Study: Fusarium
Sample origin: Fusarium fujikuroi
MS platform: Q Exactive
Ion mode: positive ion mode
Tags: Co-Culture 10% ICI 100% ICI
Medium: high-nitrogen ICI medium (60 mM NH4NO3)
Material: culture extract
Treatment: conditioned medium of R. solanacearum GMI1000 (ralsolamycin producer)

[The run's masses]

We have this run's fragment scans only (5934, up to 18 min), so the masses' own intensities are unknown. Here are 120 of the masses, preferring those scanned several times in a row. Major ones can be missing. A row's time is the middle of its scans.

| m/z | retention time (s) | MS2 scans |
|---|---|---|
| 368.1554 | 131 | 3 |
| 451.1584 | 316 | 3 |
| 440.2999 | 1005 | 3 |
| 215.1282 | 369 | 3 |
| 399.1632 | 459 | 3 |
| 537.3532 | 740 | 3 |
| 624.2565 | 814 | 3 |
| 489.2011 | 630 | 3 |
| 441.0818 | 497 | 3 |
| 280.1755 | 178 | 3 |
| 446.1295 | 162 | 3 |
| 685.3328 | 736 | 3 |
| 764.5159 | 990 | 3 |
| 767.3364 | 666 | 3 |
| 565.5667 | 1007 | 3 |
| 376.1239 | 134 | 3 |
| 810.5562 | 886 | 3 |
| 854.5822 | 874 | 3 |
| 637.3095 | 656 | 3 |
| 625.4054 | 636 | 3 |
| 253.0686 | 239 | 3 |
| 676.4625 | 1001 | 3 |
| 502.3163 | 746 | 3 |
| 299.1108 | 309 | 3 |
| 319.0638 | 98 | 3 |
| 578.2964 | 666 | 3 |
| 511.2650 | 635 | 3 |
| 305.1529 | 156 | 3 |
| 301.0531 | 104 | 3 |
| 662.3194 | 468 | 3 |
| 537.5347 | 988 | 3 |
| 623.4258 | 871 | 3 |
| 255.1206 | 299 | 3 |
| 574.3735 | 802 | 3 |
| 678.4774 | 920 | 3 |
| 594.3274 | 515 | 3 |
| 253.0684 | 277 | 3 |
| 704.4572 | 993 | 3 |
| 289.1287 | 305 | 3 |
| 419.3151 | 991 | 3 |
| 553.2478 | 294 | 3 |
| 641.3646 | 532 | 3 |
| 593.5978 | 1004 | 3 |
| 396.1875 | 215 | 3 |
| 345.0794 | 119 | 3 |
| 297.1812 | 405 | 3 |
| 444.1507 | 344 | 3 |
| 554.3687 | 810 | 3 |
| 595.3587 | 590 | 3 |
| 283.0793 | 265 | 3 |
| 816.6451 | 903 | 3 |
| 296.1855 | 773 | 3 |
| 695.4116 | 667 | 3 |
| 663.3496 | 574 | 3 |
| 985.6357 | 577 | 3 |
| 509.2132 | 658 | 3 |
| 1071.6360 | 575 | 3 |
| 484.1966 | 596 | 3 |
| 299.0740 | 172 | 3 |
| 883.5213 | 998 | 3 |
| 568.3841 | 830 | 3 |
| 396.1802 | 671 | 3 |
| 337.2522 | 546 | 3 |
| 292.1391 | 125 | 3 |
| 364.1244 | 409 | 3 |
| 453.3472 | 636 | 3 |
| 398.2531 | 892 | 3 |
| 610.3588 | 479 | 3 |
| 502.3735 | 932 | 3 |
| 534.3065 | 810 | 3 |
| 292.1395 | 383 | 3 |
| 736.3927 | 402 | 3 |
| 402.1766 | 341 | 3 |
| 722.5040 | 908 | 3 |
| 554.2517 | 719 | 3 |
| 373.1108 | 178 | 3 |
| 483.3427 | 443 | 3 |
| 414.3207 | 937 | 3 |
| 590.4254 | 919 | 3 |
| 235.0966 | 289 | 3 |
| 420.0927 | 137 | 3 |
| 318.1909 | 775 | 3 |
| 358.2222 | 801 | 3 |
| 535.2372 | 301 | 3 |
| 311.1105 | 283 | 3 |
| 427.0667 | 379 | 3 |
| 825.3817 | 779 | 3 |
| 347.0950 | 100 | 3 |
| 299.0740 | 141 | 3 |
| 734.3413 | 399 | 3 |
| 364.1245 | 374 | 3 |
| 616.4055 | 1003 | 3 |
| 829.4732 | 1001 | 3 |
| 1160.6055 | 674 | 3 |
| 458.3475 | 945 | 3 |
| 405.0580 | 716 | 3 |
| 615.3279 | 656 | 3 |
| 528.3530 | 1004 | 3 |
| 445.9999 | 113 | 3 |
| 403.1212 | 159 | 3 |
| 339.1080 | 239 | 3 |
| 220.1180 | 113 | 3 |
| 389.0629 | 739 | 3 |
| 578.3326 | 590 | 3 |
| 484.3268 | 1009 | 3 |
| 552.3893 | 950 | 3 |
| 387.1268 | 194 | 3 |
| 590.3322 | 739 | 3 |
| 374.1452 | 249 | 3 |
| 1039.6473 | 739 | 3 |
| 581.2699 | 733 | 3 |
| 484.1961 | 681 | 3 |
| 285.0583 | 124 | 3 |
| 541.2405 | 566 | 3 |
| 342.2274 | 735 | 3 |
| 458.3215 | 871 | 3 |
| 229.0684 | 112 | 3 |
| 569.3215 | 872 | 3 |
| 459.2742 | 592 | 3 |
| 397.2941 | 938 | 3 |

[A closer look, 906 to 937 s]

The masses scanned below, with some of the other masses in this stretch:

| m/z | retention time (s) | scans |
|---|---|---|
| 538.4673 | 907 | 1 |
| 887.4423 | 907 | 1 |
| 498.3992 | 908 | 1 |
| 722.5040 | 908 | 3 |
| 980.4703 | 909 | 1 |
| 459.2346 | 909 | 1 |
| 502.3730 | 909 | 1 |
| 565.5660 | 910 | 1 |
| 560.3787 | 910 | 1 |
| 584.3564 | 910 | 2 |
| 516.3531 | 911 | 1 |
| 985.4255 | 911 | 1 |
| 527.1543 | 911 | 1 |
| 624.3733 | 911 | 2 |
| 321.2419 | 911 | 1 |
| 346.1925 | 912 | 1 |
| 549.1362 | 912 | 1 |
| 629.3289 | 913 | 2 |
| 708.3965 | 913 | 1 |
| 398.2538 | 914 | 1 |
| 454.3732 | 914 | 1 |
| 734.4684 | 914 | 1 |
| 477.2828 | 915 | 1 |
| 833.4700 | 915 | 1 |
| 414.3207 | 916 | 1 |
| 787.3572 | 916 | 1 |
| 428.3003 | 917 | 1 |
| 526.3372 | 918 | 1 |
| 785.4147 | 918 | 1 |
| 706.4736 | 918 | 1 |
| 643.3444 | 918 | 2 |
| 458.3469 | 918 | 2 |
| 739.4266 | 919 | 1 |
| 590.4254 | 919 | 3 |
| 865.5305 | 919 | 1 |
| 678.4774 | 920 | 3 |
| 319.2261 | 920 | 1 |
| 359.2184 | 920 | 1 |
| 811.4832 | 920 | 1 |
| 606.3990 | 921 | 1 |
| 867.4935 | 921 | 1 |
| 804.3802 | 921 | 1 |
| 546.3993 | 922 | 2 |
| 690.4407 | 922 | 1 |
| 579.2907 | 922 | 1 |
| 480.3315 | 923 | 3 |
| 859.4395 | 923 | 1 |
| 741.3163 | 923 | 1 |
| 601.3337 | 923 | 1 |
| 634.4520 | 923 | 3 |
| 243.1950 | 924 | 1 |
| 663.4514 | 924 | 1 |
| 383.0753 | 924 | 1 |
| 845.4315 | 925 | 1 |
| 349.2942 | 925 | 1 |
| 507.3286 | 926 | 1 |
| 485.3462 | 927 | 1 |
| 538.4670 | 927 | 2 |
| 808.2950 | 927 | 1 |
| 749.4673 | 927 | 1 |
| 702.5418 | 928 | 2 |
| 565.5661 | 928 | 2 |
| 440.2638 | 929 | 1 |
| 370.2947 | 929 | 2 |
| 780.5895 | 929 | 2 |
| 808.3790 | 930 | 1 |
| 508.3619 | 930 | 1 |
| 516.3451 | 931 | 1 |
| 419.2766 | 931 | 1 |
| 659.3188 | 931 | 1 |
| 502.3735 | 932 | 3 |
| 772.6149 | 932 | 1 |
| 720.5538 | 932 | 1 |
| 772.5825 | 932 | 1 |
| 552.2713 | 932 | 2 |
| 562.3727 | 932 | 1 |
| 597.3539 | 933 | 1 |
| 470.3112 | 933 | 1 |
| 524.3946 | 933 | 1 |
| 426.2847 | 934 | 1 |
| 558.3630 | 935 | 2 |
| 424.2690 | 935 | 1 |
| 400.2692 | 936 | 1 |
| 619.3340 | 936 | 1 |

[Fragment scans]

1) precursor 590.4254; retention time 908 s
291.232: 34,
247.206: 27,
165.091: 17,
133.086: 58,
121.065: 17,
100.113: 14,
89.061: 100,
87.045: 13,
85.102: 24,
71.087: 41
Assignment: Tentatively CCCCCCCCCc1ccc(OCCOCCOCCOCCOCCOCCOCCOCCO)cc1 or a related isomer (C31H56O9, [M+NH4]+). (p = 0.53). Likely class: Phenol ethers.
Chance of each structure for C31H56O9 [M+NH4]+:
CCCCCCCCCc1ccc(OCCOCCOCCOCCOCCOCCOCCOCCO)cc1: 0.42
CCCCCCC(C)(C)c1ccc(OCCOCCOCCOCCOCCOCCOCCOCCO)cc1: 0.07
CCC(C)CCC(CC)c1ccc(OCCOCCOCCOCCOCCOCCOCCOCCO)cc1: 0.03
other: 0.48
Fragment ions:
71.087 C5H11+
85.102 C6H13+
87.045 C4H7O2+
121.065 C8H9O+
165.091 C10H13O2+
247.206 C17H27O+
291.232 C19H31O2+

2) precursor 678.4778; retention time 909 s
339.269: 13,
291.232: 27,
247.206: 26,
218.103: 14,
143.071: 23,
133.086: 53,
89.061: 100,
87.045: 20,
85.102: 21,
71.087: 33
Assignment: C35H68NO11+; most likely C35H64O11 as [M+NH4]+. No structure assigned. (p = 0.96). Likely class: Phenol ethers.
Chance of each structure for C35H64O11 [M+NH4]+:
CCCCCCCCCc1ccc(OCCOCCOCCOCCOCCOCCOCCOCCOCCOCCO)cc1: 0.29
CCCCCCC(C)(C)c1ccc(OCCOCCOCCOCCOCCOCCOCCOCCOCCOCCO)cc1: 0.14
CC(C)C(C)CC(C)(C)c1ccc(OCCOCCOCCOCCOCCOCCOCCOCCOCCOCCO)cc1: 0.06
CC(C)CCCCCCc1ccc(OCCOCCOCCOCCOCCOCCOCCOCCOCCOCCO)cc1: 0.03
other: 0.48
Fragment ions:
71.087 C5H11+
85.102 C6H13+
87.045 C4H7O2+
89.061 C4H9O2+
133.086 C6H13O3+
218.103 C9H16NO5+
247.206 C17H27O+
291.232 C19H31O2+
339.269 C24H35O+

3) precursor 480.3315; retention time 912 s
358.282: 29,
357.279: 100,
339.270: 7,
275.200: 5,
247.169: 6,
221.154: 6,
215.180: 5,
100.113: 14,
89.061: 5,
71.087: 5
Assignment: Ion formula probably C27H46NO6+. (p = 0.88). Likely class: Steroids and steroid derivatives.
Fragment ions:
71.087 C5H11+
215.180 C16H23+
221.154 C14H21O2+
247.169 C16H23O2+
275.200 C18H27O2+
339.270 C24H35O+
357.279 C24H37O2+

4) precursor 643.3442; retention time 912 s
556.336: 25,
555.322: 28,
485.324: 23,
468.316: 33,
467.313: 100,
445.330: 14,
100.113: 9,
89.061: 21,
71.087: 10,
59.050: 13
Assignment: Ion formula probably C34H52NaO10+. A better scan would help confirm this. (p = 0.82).
Fragment ions:
59.050 C3H7O+
71.087 C5H11+
445.330 C26H46NaO4+
467.313 C28H44NaO4+
485.324 C28H46NaO5+

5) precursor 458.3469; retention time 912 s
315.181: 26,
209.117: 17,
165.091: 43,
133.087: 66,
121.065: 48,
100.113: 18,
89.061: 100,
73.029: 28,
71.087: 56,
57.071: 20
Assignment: Tentatively CCCCCCCCCc1ccc(OCCOCCOCCOCCOCCO)cc1 or a related isomer (C25H44O6, [M+NH4]+). (p = 0.51).
Chance of each structure for C25H44O6 [M+NH4]+:
CCCCCCCCCc1ccc(OCCOCCOCCOCCOCCO)cc1: 0.17
CCCCCCC(C)(C)c1ccc(OCCOCCOCCOCCOCCO)cc1: 0.13
other: 0.70
Fragment ions:
57.071 C4H9+
71.087 C5H11+
73.029 C3H5O2+
121.065 C8H9O+
165.091 C10H13O2+
209.117 C12H17O3+
315.181 C16H27O6+

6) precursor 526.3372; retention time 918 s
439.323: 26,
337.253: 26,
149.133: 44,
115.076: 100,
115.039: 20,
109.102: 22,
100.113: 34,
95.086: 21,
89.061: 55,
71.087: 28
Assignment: Ion formula probably C28H48NO8+. (p = 0.83).
Fragment ions:
71.087 C5H11+
95.086 C7H11+
100.113 C6H14N+
109.102 C8H13+
115.039 C5H7O3+
115.076 C6H11O2+
149.133 C11H17+

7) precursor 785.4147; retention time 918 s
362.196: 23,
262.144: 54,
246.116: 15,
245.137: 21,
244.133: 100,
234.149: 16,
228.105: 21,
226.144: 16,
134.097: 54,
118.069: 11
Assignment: Low-mass fragments fit 134.097 C9H12N+. No confident formula. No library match.

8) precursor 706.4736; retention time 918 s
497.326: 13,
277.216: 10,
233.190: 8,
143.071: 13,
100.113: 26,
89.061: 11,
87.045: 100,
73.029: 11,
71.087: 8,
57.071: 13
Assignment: Ion formula C36H68NO12+; adduct and structure open. (p = 0.99).
Fragment ions:
57.071 C4H9+
71.087 C5H11+
73.029 C3H5O2+
87.045 C4H7O2+
89.061 C4H9O2+
233.190 C16H25O+
277.216 C18H29O2+

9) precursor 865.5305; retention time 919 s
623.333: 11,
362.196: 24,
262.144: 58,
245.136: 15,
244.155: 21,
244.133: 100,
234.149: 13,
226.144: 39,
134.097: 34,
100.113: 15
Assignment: Low-mass fragments fit 134.097 C9H12N+, 100.113 C6H14N+. No confident formula. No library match.

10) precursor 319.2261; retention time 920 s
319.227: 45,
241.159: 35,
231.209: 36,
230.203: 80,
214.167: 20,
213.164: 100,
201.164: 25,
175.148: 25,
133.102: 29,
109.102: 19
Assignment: C20H31O3+; most likely C20H30O3 as [M+H]+. No structure assigned. (p = 0.78).
Fragment ions:
109.102 C8H13+
133.102 C10H13+
175.148 C13H19+
201.164 C15H21+
213.164 C16H21+
230.203 C17H26+•
241.159 C17H21O+
319.227 C20H31O3+ (precursor)

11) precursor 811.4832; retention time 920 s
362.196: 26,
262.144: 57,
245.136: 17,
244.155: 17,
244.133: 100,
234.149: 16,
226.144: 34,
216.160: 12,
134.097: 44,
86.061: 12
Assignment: Low-mass fragments fit 134.097 C9H12N+, 86.061 C4H8NO+. No confident formula. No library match.

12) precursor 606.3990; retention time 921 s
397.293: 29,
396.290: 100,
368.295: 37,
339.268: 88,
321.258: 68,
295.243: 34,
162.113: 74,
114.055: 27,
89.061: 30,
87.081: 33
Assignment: Ion formula probably C34H56NO8+. (p = 0.65).
Fragment ions:
87.081 C5H11O+
114.055 C5H8NO2+
162.113 C7H16NO3+
295.243 C22H31+
321.258 C24H33+
339.268 C24H35O+
368.295 C25H38NO+
396.290 C26H38NO2+

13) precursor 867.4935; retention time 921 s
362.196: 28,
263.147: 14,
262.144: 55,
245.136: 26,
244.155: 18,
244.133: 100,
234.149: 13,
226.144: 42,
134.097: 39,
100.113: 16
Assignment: Low-mass fragments fit 134.097 C9H12N+, 100.113 C6H14N+. No confident formula. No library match.

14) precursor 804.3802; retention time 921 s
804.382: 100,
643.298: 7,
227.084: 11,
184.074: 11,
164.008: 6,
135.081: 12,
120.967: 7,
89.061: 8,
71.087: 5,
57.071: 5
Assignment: Low-mass fragments fit 135.081 C9H11O+, 89.061 C4H9O2+. Often a marker: 89.061 (polyethylene glycol unit); isomers are possible. No confident formula. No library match.

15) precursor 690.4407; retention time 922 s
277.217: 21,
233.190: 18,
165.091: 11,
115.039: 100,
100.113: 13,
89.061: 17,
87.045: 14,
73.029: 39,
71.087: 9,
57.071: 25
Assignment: Low-mass fragments fit 115.039 C5H7O3+, 100.113 C6H14N+, 89.061 C4H9O2+, 87.045 C4H7O2+. Often a marker: 89.061 (polyethylene glycol unit); isomers are possible. No confident formula. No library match.

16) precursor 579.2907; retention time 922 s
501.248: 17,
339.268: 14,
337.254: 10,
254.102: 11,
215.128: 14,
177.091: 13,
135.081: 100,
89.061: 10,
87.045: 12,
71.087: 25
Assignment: Low-mass fragments fit 135.081 C9H11O+, 89.061 C4H9O2+, 87.045 C4H7O2+. Formula candidates: C29H43N2O10+, score 0.18. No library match.

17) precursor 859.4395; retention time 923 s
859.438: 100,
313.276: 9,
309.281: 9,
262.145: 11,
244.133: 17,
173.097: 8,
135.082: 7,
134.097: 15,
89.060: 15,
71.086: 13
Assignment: Low-mass fragments fit 135.082 C9H11O+, 134.097 C9H12N+, 89.060 C4H9O2+. Often a marker: 89.060 (polyethylene glycol unit); isomers are possible. No confident formula. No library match.

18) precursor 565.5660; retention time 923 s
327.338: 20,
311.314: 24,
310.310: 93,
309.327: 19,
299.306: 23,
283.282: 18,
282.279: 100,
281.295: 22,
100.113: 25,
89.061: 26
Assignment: Tentatively N-[2-(hexadecanoylamino)ethyl]octadecanamide, CCCCCCCCCCCCCCCCCC(=O)NCCNC(=O)CCCCCCCCCCCCCCC or a related isomer (C36H72N2O2, [M+H]+). (p = 0.69).
Fragment ions:
100.113 C6H14N+
281.295 C18H37N2+
282.279 C18H36NO+
299.306 C18H39N2O+
309.327 C20H41N2+
310.310 C20H40NO+
327.338 C20H43N2O+

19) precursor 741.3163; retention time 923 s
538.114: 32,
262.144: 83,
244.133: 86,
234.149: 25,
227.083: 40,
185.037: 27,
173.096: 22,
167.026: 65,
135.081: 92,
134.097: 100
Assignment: Low-mass fragments fit 135.081 C9H11O+, 134.097 C9H12N+. No confident formula. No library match.

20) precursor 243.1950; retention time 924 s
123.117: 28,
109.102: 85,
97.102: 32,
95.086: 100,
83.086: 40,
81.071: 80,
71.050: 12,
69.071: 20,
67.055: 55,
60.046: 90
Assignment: Low-mass fragments fit 123.117 C9H15+, 109.102 C8H13+, 97.102 C7H13+, 95.086 C7H11+, 83.086 C6H11+, 81.071 C6H9+. No confident formula. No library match.

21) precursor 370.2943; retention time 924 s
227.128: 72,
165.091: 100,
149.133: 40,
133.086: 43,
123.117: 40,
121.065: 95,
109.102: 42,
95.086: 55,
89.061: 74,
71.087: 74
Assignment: C21H40NO4+; most likely C21H36O4 as [M+NH4]+. No structure assigned. A better scan would help confirm this. (p = 0.84).
Fragment ions:
71.087 C5H11+
95.086 C7H11+
109.102 C8H13+
121.065 C8H9O+
123.117 C9H15+
149.133 C11H17+
165.091 C10H13O2+
227.128 C12H19O4+

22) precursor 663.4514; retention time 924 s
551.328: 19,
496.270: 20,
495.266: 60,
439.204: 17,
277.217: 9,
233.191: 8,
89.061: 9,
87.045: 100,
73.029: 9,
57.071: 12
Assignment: Ion formula probably C42H64O4P+.

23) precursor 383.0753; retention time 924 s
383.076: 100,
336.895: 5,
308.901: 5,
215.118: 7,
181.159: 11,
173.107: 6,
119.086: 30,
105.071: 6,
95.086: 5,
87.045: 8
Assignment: Ion formula probably C20H15O8+.

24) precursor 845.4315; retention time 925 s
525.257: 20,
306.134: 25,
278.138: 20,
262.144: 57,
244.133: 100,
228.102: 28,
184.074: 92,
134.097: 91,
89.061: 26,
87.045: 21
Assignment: Low-mass fragments fit 134.097 C9H12N+, 89.061 C4H9O2+, 87.045 C4H7O2+. Often a marker: 89.061 (polyethylene glycol unit); isomers are possible. No confident formula. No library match.

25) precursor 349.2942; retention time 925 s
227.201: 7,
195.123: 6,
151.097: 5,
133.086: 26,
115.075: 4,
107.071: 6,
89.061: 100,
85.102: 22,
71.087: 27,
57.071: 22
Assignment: Likely 2-[2-[2-(2-undecoxyethoxy)ethoxy]ethoxy]ethanol, CCCCCCCCCCCOCCOCCOCCOCCO or a close isomer (C19H40O5, [M+H]+). (p = 0.71). Likely class: Organooxygen compounds.
Fragment ions:
57.071 C4H9+
71.087 C5H11+
85.102 C6H13+
107.071 C4H11O3+
115.075 C6H11O2+
151.097 C6H15O4+
195.123 C8H19O5+

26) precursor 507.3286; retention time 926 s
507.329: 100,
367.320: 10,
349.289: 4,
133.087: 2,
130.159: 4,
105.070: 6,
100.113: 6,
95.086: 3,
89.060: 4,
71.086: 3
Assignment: Ion formula probably C27H48NaO7+. Another ion of the same compound would help confirm this. (p = 0.73).
Fragment ions:
71.086 C5H11+
95.086 C7H11+
105.070 C8H9+
367.320 C21H44NaO3+
507.329 C27H48NaO7+ (precursor)

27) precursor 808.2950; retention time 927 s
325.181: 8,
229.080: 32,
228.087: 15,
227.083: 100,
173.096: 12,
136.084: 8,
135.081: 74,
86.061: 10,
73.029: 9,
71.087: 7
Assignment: Low-mass fragments fit 135.081 C9H11O+, 86.061 C4H8NO+, 73.029 C3H5O2+. No confident formula. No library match.

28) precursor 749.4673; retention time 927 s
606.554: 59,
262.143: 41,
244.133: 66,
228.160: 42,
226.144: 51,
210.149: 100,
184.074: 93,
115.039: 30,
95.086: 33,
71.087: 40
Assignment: Low-mass fragments fit 115.039 C5H7O3+, 95.086 C7H11+. No confident formula. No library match.

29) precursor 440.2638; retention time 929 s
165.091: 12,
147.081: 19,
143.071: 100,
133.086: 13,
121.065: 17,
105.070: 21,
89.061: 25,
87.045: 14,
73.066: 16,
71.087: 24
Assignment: Ion formula probably C23H38NO7+. (p = 0.65).
Fragment ions:
71.087 C5H11+
73.066 C4H9O+
87.045 C4H7O2+
89.061 C4H9O2+
105.070 C8H9+
121.065 C8H9O+
133.086 C6H13O3+
147.081 C10H11O+
165.091 C10H13O2+

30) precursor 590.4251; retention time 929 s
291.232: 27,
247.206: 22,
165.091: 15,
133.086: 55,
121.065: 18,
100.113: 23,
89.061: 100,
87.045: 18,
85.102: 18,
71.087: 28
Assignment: Ion formula C31H60NO9+; adduct and structure open. (p = 1.00). Likely class: Phenol ethers.
Fragment ions:
71.087 C5H11+
85.102 C6H13+
87.045 C4H7O2+
121.065 C8H9O+
165.091 C10H13O2+
247.206 C17H27O+
291.232 C19H31O2+

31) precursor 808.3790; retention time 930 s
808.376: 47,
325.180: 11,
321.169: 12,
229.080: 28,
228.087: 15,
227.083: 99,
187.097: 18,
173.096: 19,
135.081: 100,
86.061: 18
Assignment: Low-mass fragments fit 135.081 C9H11O+, 86.061 C4H8NO+. No confident formula. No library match.

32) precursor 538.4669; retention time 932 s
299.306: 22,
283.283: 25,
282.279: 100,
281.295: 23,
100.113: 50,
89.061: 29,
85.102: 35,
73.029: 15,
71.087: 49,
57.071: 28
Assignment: Ion formula C29H64NO7+; adduct and structure open. (p = 0.94).
Fragment ions:
57.071 C4H9+
71.087 C5H11+
73.029 C3H5O2+
85.102 C6H13+

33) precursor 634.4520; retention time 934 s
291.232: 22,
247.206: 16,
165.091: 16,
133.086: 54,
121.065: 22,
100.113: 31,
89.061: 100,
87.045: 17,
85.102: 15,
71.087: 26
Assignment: Ion formula C33H64NO10+; adduct and structure open. (p = 1.00).
Fragment ions:
71.087 C5H11+
85.102 C6H13+
87.045 C4H7O2+
89.061 C4H9O2+
121.065 C8H9O+
133.086 C6H13O3+
165.091 C10H13O2+
247.206 C17H27O+
291.232 C19H31O2+

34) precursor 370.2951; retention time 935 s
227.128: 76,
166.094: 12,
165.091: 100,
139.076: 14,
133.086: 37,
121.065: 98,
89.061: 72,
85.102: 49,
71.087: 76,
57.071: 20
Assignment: C21H40NO4+; most likely C21H36O4 as [M+NH4]+. No structure assigned. (p = 0.96). Likely class: Phenol ethers.
Chance of each structure for C21H36O4 [M+NH4]+:
CCCCCCC(C)(C)c1ccc(OCCOCCOCCO)cc1: 0.29
other: 0.71
Fragment ions:
57.071 C4H9+
71.087 C5H11+
85.102 C6H13+
121.065 C8H9O+
139.076 C8H11O2+
165.091 C10H13O2+
227.128 C12H19O4+

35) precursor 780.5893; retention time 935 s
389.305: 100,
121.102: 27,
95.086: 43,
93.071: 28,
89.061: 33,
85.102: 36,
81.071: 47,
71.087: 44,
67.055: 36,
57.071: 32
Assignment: Ion formula C45H83NO7P+; adduct and structure open. (p = 0.96). Likely class: Glycerophospholipids.
Fragment ions:
57.071 C4H9+
67.055 C5H7+
71.087 C5H11+
81.071 C6H9+
85.102 C6H13+
93.071 C7H9+
95.086 C7H11+
121.102 C9H13+
389.305 C25H41O3+

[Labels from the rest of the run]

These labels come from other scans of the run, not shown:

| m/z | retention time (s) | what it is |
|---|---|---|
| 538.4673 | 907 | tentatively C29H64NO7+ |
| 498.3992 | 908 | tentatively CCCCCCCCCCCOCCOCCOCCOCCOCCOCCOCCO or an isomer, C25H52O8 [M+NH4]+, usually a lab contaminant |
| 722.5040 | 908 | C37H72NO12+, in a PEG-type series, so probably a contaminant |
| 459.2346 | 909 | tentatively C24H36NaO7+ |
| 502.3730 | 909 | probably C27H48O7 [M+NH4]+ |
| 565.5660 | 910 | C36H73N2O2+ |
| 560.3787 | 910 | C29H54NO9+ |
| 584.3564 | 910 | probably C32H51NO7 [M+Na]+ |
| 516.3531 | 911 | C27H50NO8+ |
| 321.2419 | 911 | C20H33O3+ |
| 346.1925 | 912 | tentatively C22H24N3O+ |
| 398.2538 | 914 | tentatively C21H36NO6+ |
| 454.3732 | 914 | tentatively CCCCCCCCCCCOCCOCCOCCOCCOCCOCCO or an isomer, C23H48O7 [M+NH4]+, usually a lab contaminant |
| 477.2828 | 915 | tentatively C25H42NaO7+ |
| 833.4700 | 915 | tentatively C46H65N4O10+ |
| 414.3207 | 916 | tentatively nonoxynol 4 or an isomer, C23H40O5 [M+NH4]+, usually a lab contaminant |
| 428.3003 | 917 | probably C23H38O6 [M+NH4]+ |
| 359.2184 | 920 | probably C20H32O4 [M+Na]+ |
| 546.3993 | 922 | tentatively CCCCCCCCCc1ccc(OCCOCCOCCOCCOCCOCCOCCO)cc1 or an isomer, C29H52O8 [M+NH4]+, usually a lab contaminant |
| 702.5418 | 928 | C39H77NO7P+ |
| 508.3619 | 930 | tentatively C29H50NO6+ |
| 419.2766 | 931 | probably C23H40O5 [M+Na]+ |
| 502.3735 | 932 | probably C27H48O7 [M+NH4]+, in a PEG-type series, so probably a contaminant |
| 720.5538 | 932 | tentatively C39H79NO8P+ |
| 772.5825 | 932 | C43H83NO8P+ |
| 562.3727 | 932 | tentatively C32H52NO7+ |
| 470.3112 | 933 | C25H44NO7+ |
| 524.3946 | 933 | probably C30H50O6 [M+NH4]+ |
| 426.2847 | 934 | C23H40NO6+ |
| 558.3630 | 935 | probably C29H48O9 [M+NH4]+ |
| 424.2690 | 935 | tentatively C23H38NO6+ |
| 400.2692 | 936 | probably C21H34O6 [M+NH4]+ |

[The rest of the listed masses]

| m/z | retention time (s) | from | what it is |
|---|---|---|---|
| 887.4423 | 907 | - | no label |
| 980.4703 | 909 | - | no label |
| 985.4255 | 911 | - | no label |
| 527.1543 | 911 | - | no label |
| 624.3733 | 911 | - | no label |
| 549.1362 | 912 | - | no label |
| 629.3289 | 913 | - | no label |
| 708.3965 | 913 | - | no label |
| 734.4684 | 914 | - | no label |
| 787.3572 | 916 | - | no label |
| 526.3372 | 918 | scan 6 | tentatively C28H48NO8+ |
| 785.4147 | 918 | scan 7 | no label |
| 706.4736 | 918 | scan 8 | C36H68NO12+ |
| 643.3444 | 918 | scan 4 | tentatively C34H52NaO10+ |
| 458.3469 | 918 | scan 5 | tentatively CCCCCCCCCc1ccc(OCCOCCOCCOCCOCCO)cc1 or an isomer, C25H44O6 [M+NH4]+, usually a lab contaminant |
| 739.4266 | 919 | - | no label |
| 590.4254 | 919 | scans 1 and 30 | tentatively CCCCCCCCCc1ccc(OCCOCCOCCOCCOCCOCCOCCOCCO)cc1 or an isomer, C31H56O9 [M+NH4]+, usually a lab contaminant |
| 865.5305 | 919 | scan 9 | no label |
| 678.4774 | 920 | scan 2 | probably C35H64O11 [M+NH4]+, in a PEG-type series, so probably a contaminant |
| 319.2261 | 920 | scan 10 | probably C20H30O3 [M+H]+ |
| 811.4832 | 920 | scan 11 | no label |
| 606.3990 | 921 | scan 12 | tentatively C34H56NO8+ |
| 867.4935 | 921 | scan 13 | no label |
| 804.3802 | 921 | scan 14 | no label |
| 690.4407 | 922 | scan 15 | no label |
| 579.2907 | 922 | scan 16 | no label |
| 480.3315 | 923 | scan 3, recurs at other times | tentatively C27H46NO6+ (perhaps background, or a peak's tail) |
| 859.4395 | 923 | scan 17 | no label |
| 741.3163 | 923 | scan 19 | no label |
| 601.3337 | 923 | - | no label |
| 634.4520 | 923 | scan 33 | C33H64NO10+, in a PEG-type series, so probably a contaminant |
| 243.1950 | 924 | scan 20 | no label |
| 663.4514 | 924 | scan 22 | tentatively C42H64O4P+ |
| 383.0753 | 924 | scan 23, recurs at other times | tentatively C20H15O8+ (perhaps background, or a peak's tail) |
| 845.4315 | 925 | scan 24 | no label |
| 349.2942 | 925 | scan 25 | likely 2-[2-[2-(2-undecoxyethoxy)ethoxy]ethoxy]ethanol or an isomer, C19H40O5 [M+H]+, usually a lab contaminant |
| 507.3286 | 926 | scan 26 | tentatively C27H48NaO7+ |
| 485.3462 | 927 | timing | probably [M+H]+ of the molecule that gives 502.3735 (C27H48O7), in a PEG-type series, so probably a contaminant |
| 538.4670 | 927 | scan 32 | C29H64NO7+ |
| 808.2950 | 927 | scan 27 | no label |
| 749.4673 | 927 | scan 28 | no label |
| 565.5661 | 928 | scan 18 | tentatively N-[2-(hexadecanoylamino)ethyl]octadecanamide or an isomer, C36H72N2O2 [M+H]+, usually a lab contaminant |
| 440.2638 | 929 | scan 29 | tentatively C23H38NO7+ |
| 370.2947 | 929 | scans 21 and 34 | probably C21H36O4 [M+NH4]+, in a PEG-type series, so probably a contaminant |
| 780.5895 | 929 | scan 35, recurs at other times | C45H83NO7P+ (perhaps background, or a peak's tail) |
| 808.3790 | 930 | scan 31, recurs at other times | no label (perhaps background, or a peak's tail) |
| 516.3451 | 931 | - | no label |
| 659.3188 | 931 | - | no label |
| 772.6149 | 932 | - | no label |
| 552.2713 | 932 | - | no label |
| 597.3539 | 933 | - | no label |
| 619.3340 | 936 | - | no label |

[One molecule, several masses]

- At 932 s, 2 masses probably come from one molecule, C27H48O7, in a PEG-type series, so probably a contaminant: 502.3735 [M+NH4]+ and 485.3462 [M+H]+.